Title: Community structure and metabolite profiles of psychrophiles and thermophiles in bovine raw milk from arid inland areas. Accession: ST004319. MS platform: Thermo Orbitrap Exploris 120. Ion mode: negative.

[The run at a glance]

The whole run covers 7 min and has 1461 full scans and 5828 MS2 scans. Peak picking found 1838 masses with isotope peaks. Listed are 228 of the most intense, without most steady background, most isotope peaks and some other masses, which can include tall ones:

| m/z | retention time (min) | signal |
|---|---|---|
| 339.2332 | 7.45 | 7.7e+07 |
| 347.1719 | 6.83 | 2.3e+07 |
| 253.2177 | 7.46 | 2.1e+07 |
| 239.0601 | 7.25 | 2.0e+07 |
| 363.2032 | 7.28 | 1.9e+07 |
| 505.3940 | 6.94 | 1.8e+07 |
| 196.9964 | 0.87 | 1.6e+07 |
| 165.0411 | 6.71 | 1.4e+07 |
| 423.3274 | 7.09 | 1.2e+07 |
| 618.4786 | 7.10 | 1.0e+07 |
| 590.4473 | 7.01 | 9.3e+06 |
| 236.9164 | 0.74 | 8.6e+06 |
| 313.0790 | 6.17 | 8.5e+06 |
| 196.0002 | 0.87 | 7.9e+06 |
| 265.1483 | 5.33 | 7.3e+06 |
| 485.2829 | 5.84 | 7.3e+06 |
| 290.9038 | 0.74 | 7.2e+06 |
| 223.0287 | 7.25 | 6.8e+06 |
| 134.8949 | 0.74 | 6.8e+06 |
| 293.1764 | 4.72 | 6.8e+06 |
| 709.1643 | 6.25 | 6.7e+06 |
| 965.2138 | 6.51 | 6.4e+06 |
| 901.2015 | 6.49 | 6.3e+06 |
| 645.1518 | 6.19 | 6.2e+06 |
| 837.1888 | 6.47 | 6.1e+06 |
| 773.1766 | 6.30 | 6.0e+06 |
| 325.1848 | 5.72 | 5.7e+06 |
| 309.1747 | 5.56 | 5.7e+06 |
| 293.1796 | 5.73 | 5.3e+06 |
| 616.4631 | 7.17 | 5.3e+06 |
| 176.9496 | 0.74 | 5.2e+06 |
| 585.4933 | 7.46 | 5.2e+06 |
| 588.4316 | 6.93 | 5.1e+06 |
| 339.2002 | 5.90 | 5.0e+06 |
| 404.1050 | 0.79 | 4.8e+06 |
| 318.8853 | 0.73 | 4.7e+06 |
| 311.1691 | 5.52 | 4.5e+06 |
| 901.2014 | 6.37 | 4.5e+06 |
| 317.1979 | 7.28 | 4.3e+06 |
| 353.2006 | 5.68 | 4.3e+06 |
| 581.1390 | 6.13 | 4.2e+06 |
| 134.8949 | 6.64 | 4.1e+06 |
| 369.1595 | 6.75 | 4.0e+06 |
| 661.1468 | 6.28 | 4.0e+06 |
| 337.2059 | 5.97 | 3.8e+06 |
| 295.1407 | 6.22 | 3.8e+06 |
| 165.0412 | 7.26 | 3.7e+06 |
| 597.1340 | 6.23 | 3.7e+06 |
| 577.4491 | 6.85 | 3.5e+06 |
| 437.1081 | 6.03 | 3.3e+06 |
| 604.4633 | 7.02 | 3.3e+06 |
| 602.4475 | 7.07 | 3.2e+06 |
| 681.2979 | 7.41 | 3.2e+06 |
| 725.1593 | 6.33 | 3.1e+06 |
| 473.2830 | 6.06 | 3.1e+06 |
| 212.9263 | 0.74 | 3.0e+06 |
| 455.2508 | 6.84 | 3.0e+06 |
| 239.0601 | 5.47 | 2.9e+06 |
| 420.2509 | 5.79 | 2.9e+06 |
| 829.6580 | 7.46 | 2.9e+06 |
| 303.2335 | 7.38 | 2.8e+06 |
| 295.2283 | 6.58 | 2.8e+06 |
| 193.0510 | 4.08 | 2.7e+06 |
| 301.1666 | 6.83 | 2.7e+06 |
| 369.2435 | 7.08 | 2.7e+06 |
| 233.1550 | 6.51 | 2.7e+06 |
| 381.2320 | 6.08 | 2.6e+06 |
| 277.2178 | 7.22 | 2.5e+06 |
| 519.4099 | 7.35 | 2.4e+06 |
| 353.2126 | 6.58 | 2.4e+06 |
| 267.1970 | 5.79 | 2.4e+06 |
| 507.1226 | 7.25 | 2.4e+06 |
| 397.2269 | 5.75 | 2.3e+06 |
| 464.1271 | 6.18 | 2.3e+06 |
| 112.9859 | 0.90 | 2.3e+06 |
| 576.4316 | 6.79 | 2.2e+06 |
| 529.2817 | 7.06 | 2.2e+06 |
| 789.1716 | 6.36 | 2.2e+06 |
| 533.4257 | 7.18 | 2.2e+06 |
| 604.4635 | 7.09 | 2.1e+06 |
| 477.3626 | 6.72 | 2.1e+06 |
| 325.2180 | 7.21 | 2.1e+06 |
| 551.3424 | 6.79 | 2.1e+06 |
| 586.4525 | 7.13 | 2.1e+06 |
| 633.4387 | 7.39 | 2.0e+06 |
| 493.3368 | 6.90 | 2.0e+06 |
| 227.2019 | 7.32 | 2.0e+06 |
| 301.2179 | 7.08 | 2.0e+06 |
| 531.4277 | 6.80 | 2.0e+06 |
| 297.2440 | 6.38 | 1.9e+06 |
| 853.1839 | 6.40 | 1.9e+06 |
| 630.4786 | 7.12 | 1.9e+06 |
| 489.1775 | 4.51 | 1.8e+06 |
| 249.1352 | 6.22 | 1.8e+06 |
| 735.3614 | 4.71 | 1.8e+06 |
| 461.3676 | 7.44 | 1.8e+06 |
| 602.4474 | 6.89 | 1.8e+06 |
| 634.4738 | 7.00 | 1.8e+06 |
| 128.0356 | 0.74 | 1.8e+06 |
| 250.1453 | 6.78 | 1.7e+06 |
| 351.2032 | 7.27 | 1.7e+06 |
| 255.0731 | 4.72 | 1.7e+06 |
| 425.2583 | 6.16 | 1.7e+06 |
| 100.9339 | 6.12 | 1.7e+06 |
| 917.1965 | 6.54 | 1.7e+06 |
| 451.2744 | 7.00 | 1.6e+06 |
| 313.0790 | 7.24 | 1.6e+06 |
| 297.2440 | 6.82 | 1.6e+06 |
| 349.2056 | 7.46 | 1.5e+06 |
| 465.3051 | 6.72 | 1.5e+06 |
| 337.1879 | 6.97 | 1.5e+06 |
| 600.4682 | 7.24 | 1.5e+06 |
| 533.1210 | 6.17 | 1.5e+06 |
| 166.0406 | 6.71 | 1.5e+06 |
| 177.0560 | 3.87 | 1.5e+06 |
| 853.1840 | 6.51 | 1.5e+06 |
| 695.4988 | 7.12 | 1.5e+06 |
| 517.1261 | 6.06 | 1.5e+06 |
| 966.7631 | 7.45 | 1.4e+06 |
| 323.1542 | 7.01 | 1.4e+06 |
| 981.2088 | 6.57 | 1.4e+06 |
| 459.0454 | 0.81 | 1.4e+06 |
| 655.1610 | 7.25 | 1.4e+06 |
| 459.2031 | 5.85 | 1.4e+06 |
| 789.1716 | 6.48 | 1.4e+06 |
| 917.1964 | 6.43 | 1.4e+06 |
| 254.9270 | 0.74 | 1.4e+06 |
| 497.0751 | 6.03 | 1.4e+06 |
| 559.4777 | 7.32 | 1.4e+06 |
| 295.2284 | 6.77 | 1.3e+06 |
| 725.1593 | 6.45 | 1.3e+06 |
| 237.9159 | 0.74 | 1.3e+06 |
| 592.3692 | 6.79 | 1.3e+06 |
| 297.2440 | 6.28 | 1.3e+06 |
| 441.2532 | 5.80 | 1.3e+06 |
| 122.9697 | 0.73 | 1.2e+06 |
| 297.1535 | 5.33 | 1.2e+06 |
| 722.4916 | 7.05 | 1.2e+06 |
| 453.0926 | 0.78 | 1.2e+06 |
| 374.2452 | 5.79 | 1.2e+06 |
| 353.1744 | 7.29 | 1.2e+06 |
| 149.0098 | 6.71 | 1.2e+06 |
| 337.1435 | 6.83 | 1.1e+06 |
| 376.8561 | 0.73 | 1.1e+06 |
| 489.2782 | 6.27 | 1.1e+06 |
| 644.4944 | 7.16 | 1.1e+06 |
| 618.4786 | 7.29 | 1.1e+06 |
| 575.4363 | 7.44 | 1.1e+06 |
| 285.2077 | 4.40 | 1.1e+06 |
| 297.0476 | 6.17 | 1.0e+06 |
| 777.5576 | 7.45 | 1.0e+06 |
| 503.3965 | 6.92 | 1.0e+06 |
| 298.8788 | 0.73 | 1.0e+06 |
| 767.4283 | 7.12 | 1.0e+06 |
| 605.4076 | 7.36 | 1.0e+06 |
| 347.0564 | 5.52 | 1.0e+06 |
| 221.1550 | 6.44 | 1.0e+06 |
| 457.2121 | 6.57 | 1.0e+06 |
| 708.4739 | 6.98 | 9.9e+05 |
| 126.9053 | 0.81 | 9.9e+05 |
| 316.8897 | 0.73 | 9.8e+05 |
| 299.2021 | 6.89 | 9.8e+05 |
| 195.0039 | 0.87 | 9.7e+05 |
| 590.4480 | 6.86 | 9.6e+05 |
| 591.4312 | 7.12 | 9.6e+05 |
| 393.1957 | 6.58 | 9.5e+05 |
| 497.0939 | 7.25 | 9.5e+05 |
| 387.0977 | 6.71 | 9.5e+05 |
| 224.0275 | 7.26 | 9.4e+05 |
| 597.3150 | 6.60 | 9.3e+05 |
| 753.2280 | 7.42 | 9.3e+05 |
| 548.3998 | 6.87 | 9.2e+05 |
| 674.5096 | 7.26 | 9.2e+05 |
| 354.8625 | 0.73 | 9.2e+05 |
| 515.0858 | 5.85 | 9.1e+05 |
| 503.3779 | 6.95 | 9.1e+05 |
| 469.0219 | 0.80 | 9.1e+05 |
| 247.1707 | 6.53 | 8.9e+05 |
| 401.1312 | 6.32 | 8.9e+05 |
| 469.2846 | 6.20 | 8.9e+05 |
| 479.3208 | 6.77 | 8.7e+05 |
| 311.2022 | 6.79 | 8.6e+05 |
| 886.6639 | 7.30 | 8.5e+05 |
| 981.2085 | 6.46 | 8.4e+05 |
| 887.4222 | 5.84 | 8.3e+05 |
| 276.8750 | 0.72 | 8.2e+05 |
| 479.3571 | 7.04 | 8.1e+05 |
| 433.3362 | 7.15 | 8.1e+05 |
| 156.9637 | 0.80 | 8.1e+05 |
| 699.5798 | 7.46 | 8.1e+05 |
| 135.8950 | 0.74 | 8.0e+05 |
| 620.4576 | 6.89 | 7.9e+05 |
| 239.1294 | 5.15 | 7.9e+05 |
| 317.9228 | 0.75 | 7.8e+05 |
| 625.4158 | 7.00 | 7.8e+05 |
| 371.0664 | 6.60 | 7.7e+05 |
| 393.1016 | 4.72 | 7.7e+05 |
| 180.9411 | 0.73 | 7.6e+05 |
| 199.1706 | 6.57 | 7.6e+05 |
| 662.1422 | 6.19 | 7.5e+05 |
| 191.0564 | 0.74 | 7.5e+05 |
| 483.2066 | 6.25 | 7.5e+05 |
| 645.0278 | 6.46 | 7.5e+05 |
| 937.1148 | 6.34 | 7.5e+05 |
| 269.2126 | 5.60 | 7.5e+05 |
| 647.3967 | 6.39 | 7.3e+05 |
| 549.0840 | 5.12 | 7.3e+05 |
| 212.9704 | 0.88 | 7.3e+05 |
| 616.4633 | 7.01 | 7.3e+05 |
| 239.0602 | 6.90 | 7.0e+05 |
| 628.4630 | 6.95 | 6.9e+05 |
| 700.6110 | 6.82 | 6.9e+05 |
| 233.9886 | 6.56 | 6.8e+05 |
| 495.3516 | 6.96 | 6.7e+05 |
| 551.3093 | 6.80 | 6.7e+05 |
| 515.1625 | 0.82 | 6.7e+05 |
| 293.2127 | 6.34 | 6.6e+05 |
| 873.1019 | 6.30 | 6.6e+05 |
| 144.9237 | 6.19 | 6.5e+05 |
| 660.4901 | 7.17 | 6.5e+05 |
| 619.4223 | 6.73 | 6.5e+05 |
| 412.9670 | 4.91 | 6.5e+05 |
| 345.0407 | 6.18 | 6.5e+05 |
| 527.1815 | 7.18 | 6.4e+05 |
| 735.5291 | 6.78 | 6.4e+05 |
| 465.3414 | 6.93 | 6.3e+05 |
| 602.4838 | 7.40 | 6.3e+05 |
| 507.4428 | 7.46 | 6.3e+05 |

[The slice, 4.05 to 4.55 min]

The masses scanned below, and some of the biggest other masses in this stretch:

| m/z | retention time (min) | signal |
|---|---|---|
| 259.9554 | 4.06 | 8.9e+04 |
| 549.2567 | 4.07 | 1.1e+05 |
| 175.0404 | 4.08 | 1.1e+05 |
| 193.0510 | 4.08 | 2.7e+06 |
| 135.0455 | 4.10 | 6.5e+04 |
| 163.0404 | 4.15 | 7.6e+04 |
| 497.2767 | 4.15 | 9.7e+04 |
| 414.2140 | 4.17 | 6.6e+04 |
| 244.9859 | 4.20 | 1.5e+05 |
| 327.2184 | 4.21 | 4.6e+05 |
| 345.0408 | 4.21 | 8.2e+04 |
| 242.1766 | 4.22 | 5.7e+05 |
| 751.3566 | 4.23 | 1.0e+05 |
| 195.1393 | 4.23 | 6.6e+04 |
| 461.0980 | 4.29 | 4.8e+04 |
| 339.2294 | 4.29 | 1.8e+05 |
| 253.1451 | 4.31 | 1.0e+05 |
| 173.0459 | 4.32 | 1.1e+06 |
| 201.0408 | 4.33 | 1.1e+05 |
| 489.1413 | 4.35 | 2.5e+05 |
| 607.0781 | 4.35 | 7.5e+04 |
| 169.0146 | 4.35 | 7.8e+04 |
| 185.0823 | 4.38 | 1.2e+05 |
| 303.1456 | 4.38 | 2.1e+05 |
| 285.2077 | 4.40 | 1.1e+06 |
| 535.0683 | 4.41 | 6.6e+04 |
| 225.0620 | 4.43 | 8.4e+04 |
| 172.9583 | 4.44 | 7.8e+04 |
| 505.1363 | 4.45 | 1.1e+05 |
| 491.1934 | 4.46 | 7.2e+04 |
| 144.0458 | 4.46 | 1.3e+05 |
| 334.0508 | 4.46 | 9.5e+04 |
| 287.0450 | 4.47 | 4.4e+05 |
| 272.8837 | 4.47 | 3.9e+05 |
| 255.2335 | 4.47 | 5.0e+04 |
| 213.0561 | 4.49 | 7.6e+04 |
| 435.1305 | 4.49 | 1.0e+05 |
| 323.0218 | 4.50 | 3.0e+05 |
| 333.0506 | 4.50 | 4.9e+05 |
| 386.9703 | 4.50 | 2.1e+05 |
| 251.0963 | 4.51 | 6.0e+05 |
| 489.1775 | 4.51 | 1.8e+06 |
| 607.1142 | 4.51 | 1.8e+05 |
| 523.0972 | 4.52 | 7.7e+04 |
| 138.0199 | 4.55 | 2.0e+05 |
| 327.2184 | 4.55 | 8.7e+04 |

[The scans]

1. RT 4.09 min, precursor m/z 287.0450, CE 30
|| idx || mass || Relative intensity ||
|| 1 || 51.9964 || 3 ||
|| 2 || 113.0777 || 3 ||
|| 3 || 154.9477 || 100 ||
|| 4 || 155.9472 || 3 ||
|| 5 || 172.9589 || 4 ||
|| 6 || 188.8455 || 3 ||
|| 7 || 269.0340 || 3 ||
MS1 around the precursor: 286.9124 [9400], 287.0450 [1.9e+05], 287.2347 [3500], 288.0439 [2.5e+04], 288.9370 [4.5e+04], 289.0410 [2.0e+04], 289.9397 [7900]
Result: Reads as inorganic or metal-containing ion. (p = 0.80)

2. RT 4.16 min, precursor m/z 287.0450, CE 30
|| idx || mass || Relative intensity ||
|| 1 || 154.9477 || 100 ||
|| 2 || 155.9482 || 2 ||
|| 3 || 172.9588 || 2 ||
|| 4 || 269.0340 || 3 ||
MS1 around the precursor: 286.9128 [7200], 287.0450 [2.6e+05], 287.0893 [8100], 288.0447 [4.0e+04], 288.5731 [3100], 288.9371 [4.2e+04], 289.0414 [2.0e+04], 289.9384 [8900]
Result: Reads as inorganic or metal-containing ion. (p = 0.80)

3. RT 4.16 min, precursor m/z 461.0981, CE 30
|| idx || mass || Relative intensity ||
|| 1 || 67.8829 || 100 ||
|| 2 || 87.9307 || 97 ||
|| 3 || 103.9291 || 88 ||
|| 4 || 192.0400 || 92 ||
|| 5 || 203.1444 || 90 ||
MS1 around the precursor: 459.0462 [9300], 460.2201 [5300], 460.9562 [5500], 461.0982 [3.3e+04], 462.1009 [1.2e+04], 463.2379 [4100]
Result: Reads as inorganic or metal-containing ion. (p = 0.65)

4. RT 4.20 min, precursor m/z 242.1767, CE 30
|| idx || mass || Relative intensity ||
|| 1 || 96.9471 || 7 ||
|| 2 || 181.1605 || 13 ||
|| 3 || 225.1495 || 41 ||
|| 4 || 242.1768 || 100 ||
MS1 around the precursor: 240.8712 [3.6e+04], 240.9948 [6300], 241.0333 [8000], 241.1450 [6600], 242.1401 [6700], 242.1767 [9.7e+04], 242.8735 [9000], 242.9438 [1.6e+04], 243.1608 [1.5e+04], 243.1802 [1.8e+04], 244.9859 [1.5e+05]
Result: The ion is C13H24NO3-. (p = 0.98).
Peak assignments: m/z 242.1768 C13H24NO3- precursor; m/z 225.1495 C13H21O3- (loss of NH3); m/z 181.1605 C12H21O- (loss of CH3NO2)
Possible structures for C13H25NO3 [M-H]- (probability): 2-amino-8-oxotridecanoic acid, CCCCCC(=O)CCCCCC(N)C(=O)O (15%); 2-amino-4-oxotridecanoic acid, CCCCCCCCCC(=O)CC(N)C(=O)O (5%); Val-C8:0, CCCCCCCC(=O)NC(C(=O)O)C(C)C (3%); not listed (77%)

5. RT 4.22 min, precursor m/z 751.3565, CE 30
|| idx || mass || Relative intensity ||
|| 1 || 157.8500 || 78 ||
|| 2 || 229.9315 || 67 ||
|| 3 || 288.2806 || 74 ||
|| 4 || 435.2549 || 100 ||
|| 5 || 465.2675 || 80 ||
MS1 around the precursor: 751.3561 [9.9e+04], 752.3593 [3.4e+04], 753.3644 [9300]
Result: Ion formula probably C38H55O15-.

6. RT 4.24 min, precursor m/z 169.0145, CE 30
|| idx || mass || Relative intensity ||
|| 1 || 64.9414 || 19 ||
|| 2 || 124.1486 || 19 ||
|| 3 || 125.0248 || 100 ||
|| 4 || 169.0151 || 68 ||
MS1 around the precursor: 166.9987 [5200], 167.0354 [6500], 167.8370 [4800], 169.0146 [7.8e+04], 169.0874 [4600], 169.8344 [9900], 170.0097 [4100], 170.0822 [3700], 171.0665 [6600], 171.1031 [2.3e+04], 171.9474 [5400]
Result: Ion C7H5O5-, likely [M-H]- of C7H6O5; structure open. (p = 0.96).
Peak assignments: m/z 169.0151 C7H5O5- precursor; m/z 125.0248 C6H5O3- (loss of CO2)

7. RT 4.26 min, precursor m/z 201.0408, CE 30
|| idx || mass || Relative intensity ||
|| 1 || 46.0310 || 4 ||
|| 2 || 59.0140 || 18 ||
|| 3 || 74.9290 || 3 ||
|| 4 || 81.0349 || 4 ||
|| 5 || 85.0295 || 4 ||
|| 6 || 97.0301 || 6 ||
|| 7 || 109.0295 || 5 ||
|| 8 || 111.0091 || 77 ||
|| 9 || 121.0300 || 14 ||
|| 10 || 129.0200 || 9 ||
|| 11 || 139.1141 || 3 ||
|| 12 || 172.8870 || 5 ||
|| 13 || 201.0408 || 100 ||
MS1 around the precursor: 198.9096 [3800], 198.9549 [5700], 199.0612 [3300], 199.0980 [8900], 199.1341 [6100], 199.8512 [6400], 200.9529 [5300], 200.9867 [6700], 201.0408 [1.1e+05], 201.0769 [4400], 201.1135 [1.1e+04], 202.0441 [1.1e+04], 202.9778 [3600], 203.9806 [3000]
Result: The ion is C8H9O6-. (p = 1.00).
Peak assignments: m/z 201.0408 C8H9O6- precursor; m/z 129.0200 C5H5O4- (loss of C3H4O2); m/z 121.0300 C7H5O2- (loss of CH4O4); m/z 111.0091 C5H3O3- (loss of C3H6O3); m/z 109.0295 C6H5O2- (loss of C2H4O4); m/z 97.0301 C5H5O2-; m/z 85.0295 C4H5O2-; m/z 81.0349 C5H5O-; m/z 59.0140 C2H3O2-

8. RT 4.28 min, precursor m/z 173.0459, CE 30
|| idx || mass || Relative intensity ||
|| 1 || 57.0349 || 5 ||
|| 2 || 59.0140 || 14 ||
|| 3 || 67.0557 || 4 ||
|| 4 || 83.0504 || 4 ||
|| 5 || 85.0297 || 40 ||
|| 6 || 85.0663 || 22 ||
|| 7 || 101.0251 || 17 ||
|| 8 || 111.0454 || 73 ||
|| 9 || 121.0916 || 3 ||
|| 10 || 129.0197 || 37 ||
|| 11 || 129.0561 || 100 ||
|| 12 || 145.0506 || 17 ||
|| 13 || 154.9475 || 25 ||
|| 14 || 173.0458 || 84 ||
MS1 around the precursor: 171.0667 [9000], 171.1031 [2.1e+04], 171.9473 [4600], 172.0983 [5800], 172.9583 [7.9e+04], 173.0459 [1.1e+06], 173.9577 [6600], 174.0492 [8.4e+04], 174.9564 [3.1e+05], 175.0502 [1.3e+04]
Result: The ion is C7H9O5-. (p = 1.00).
Peak assignments: m/z 173.0458 C7H9O5- precursor; m/z 145.0506 C6H9O4- (loss of CO); m/z 129.0561 C6H9O3- (loss of CO2); m/z 129.0197 C5H5O4- (loss of C2H4O); m/z 111.0454 C6H7O2- (loss of CH2O3); m/z 101.0251 C4H5O3- (loss of C3H4O2); m/z 85.0663 C5H9O- (loss of C2O4); m/z 85.0297 C4H5O2- (loss of C3H4O3); m/z 83.0504 C5H7O- (loss of C2H2O4); m/z 67.0557 C5H7-; m/z 59.0140 C2H3O2-; m/z 57.0349 C3H5O-

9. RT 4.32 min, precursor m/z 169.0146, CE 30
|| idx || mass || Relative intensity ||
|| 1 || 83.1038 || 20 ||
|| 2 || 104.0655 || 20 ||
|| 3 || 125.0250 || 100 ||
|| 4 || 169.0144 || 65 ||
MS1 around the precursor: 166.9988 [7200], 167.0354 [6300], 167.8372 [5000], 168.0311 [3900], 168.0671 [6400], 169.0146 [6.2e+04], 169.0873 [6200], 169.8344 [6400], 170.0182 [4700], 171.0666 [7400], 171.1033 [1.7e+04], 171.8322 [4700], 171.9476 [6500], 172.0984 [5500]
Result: Ion C7H5O5-, likely [M-H]- of C7H6O5; structure open. (p = 0.99).
Peak assignments: m/z 169.0144 C7H5O5- precursor; m/z 125.0250 C6H5O3- (loss of CO2)
Possible structures for C7H6O5 [M-H]- (probability): 3,4-dihydroxy-5-oxocyclohexa-1,3-diene-1-carboxylic acid, O=C(O)C1=CC(O)=C(O)C(=O)C1 (11%); Phloroglucinol carboxylic acid, O=C(O)c1c(O)cc(O)cc1O (4%); not listed (85%)

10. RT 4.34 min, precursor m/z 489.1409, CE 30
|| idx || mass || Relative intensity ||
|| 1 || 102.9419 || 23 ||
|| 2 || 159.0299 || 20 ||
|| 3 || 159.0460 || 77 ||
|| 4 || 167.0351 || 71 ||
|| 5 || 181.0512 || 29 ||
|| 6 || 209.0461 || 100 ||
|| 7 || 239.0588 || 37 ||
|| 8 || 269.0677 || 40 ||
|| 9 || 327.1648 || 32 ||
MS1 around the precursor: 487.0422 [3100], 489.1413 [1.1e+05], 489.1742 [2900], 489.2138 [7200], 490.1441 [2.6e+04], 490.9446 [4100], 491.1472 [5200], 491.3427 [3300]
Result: Ion formula probably C24H25O11-. (p = 0.52).
Peak assignments: m/z 269.0677 C12H13O7-; m/z 209.0461 C10H9O5-; m/z 181.0512 C9H9O4-; m/z 167.0351 C8H7O4-; m/z 159.0460 C10H7O2-; m/z 159.0299 C6H7O5-

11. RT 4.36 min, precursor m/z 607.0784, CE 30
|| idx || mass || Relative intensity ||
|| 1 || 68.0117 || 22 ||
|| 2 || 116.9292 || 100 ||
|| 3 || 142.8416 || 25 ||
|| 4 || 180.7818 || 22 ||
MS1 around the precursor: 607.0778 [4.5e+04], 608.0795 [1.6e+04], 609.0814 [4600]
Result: Reads as inorganic or metal-containing ion. (p = 0.65)

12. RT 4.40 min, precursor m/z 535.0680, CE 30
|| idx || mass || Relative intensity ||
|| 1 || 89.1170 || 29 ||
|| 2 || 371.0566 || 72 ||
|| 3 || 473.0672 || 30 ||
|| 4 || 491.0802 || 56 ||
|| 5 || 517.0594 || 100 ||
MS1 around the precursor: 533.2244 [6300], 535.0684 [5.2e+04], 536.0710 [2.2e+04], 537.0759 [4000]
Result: The ion is C30H15O10-. (p = 0.95).
Peak assignments: m/z 491.0802 C29H15O8- (loss of CO2)

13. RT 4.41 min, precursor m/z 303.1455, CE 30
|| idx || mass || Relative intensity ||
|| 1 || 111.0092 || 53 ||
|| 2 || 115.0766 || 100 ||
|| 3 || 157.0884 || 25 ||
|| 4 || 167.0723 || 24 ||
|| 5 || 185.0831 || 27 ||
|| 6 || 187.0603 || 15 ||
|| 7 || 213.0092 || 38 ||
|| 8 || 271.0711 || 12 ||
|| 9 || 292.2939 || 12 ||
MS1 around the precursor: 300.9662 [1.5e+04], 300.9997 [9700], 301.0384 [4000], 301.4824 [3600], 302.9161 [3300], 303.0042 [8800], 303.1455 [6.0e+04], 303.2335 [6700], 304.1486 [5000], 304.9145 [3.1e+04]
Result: Ion C14H23O7-, likely [M-H]- of C14H24O7; structure open. (p = 0.93). Class: Carboxylic acids and derivatives.
Peak assignments: m/z 185.0831 C9H13O4-; m/z 167.0723 C9H11O3-; m/z 115.0766 C6H11O2-; m/z 111.0092 C5H3O3-
Possible structures for C14H24O7 [M-H]- (probability): 1,3-Dibutyl citrate, CCCCOC(=O)CC(O)(CC(=O)OCCCC)C(=O)O (10%); 5-butoxy-3-butoxycarbonyl-3-hydroxy-5-oxopentanoic acid, CCCCOC(=O)CC(O)(CC(=O)O)C(=O)OCCCC (9%); CC(C)COC(=O)CC(O)(CC(=O)OCC(C)C)C(=O)O (8%); not listed (73%)

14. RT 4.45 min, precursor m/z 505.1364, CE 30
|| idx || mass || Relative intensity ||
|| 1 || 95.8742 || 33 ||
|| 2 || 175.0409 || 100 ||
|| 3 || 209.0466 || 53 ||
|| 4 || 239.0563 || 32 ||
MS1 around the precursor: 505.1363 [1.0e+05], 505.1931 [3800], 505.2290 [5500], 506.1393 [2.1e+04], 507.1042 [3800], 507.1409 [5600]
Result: Ion formula probably C24H25O12-. (p = 0.71).
Peak assignments: m/z 239.0563 C11H11O6-; m/z 209.0466 C10H9O5-; m/z 175.0409 C10H7O3-
Possible structures for C24H26O12 [M-H]- (probability): CC(=O)OCC1OC(Oc2ccc3c(C)cc(=O)oc3c2)C(OC(C)=O)C(OC(C)=O)C1OC(C)=O (15%); not listed (85%)

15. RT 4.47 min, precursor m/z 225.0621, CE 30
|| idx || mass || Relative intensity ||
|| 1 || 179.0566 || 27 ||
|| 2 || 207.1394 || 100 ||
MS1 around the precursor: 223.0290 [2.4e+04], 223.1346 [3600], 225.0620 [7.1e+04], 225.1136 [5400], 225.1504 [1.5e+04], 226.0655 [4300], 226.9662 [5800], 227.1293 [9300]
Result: The ion is C7H13O8-. A better scan would help confirm this.

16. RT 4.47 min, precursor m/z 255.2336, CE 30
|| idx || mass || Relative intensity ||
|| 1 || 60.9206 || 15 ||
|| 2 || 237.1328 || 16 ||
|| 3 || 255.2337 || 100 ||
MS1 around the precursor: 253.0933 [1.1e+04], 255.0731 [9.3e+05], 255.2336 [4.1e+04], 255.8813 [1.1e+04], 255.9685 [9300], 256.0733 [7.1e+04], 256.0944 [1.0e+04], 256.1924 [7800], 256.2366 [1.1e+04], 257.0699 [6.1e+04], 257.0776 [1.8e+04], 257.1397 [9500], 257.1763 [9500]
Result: Ion formula probably C16H31O2-. A better scan would help confirm this. The spectrum may be mixed.

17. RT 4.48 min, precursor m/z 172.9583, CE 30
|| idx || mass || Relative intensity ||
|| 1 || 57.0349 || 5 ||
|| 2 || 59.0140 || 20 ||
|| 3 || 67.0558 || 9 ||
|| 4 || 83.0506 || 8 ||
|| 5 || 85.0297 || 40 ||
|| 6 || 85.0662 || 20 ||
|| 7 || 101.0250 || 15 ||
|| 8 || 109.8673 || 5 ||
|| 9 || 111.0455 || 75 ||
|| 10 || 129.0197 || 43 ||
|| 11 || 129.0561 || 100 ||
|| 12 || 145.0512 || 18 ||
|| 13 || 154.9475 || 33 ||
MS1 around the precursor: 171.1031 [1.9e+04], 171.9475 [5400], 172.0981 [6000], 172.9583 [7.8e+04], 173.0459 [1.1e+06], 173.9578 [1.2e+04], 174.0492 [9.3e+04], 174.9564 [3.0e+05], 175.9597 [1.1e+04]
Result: Precursor loses H2O to 154.9475. No formula scored well. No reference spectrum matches. The spectrum may be mixed.

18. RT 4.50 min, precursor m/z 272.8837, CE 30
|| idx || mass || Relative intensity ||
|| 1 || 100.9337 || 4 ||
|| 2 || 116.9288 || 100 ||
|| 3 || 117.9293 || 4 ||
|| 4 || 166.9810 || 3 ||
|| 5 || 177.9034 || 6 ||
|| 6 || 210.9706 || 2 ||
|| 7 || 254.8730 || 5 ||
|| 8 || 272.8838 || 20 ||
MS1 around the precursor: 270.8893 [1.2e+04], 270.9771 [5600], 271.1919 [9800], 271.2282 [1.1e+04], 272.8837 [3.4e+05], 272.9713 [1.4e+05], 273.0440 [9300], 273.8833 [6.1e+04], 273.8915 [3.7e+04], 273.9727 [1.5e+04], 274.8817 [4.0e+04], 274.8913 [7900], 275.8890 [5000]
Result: Reads as inorganic or metal-containing ion. (p = 0.80)

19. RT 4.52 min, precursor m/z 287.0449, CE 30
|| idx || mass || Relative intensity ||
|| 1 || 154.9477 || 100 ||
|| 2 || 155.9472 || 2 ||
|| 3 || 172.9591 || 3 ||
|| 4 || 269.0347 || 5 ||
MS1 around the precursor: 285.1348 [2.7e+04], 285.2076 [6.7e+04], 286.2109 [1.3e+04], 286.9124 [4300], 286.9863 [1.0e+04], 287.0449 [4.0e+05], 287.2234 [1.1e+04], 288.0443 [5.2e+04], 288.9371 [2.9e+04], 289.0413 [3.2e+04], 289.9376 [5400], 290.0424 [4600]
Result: Reads as inorganic or metal-containing ion. (p = 0.80)

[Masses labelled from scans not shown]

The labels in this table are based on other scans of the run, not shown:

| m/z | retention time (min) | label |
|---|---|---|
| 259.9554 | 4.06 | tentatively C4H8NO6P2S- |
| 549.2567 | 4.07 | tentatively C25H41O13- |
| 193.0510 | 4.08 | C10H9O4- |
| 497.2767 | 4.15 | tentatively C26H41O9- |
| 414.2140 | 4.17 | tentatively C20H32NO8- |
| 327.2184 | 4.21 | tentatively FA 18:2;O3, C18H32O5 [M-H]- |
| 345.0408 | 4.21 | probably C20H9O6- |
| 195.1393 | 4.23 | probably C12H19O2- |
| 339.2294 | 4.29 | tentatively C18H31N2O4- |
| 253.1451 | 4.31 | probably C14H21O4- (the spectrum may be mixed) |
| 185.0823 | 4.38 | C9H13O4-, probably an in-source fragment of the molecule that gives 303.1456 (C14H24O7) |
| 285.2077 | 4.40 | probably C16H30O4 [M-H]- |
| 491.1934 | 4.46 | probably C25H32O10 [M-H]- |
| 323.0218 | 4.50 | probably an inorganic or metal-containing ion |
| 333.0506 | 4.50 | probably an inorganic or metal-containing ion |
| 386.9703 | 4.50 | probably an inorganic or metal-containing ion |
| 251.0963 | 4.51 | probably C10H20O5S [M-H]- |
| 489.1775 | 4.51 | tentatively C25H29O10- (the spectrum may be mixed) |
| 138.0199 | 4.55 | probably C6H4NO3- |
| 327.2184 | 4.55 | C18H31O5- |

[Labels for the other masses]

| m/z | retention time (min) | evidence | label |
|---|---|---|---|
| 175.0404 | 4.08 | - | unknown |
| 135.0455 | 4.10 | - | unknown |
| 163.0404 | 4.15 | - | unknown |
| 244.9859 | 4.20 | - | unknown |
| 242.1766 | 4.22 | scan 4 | C13H24NO3- |
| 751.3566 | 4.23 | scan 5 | tentatively C38H55O15- |
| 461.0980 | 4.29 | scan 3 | probably an inorganic or metal-containing ion |
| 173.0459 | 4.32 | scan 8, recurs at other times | C7H9O5- (perhaps background, or a peak's tail) |
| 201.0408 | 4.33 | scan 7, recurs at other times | C8H9O6- (perhaps background, or a peak's tail) |
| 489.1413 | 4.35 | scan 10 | tentatively C24H25O11- |
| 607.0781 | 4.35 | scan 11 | probably an inorganic or metal-containing ion |
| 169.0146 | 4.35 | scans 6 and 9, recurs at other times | probably C7H6O5 [M-H]- (perhaps background, or a peak's tail) |
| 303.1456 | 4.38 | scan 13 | probably C14H24O7 [M-H]- |
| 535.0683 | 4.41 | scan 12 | C30H15O10- |
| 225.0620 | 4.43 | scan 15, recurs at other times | probably C7H13O8- (perhaps background, or a peak's tail) |
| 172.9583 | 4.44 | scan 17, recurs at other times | unknown (perhaps background, or a peak's tail) |
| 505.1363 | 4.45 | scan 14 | tentatively C24H25O12- |
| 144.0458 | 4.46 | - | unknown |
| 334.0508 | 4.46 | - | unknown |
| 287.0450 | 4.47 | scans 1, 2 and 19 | probably an inorganic or metal-containing ion |
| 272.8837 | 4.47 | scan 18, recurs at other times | probably an inorganic or metal-containing ion (perhaps background, or a peak's tail) |
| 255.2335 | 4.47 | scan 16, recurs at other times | tentatively C16H31O2- (the spectrum may be mixed) (perhaps background, or a peak's tail) |
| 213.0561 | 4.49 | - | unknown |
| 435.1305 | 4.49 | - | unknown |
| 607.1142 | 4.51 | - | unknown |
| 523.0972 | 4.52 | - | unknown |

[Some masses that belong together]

- At 4.38 min, 2 masses probably come from one molecule, C14H24O7: 303.1456 [M-H]- and 185.0823 fragment.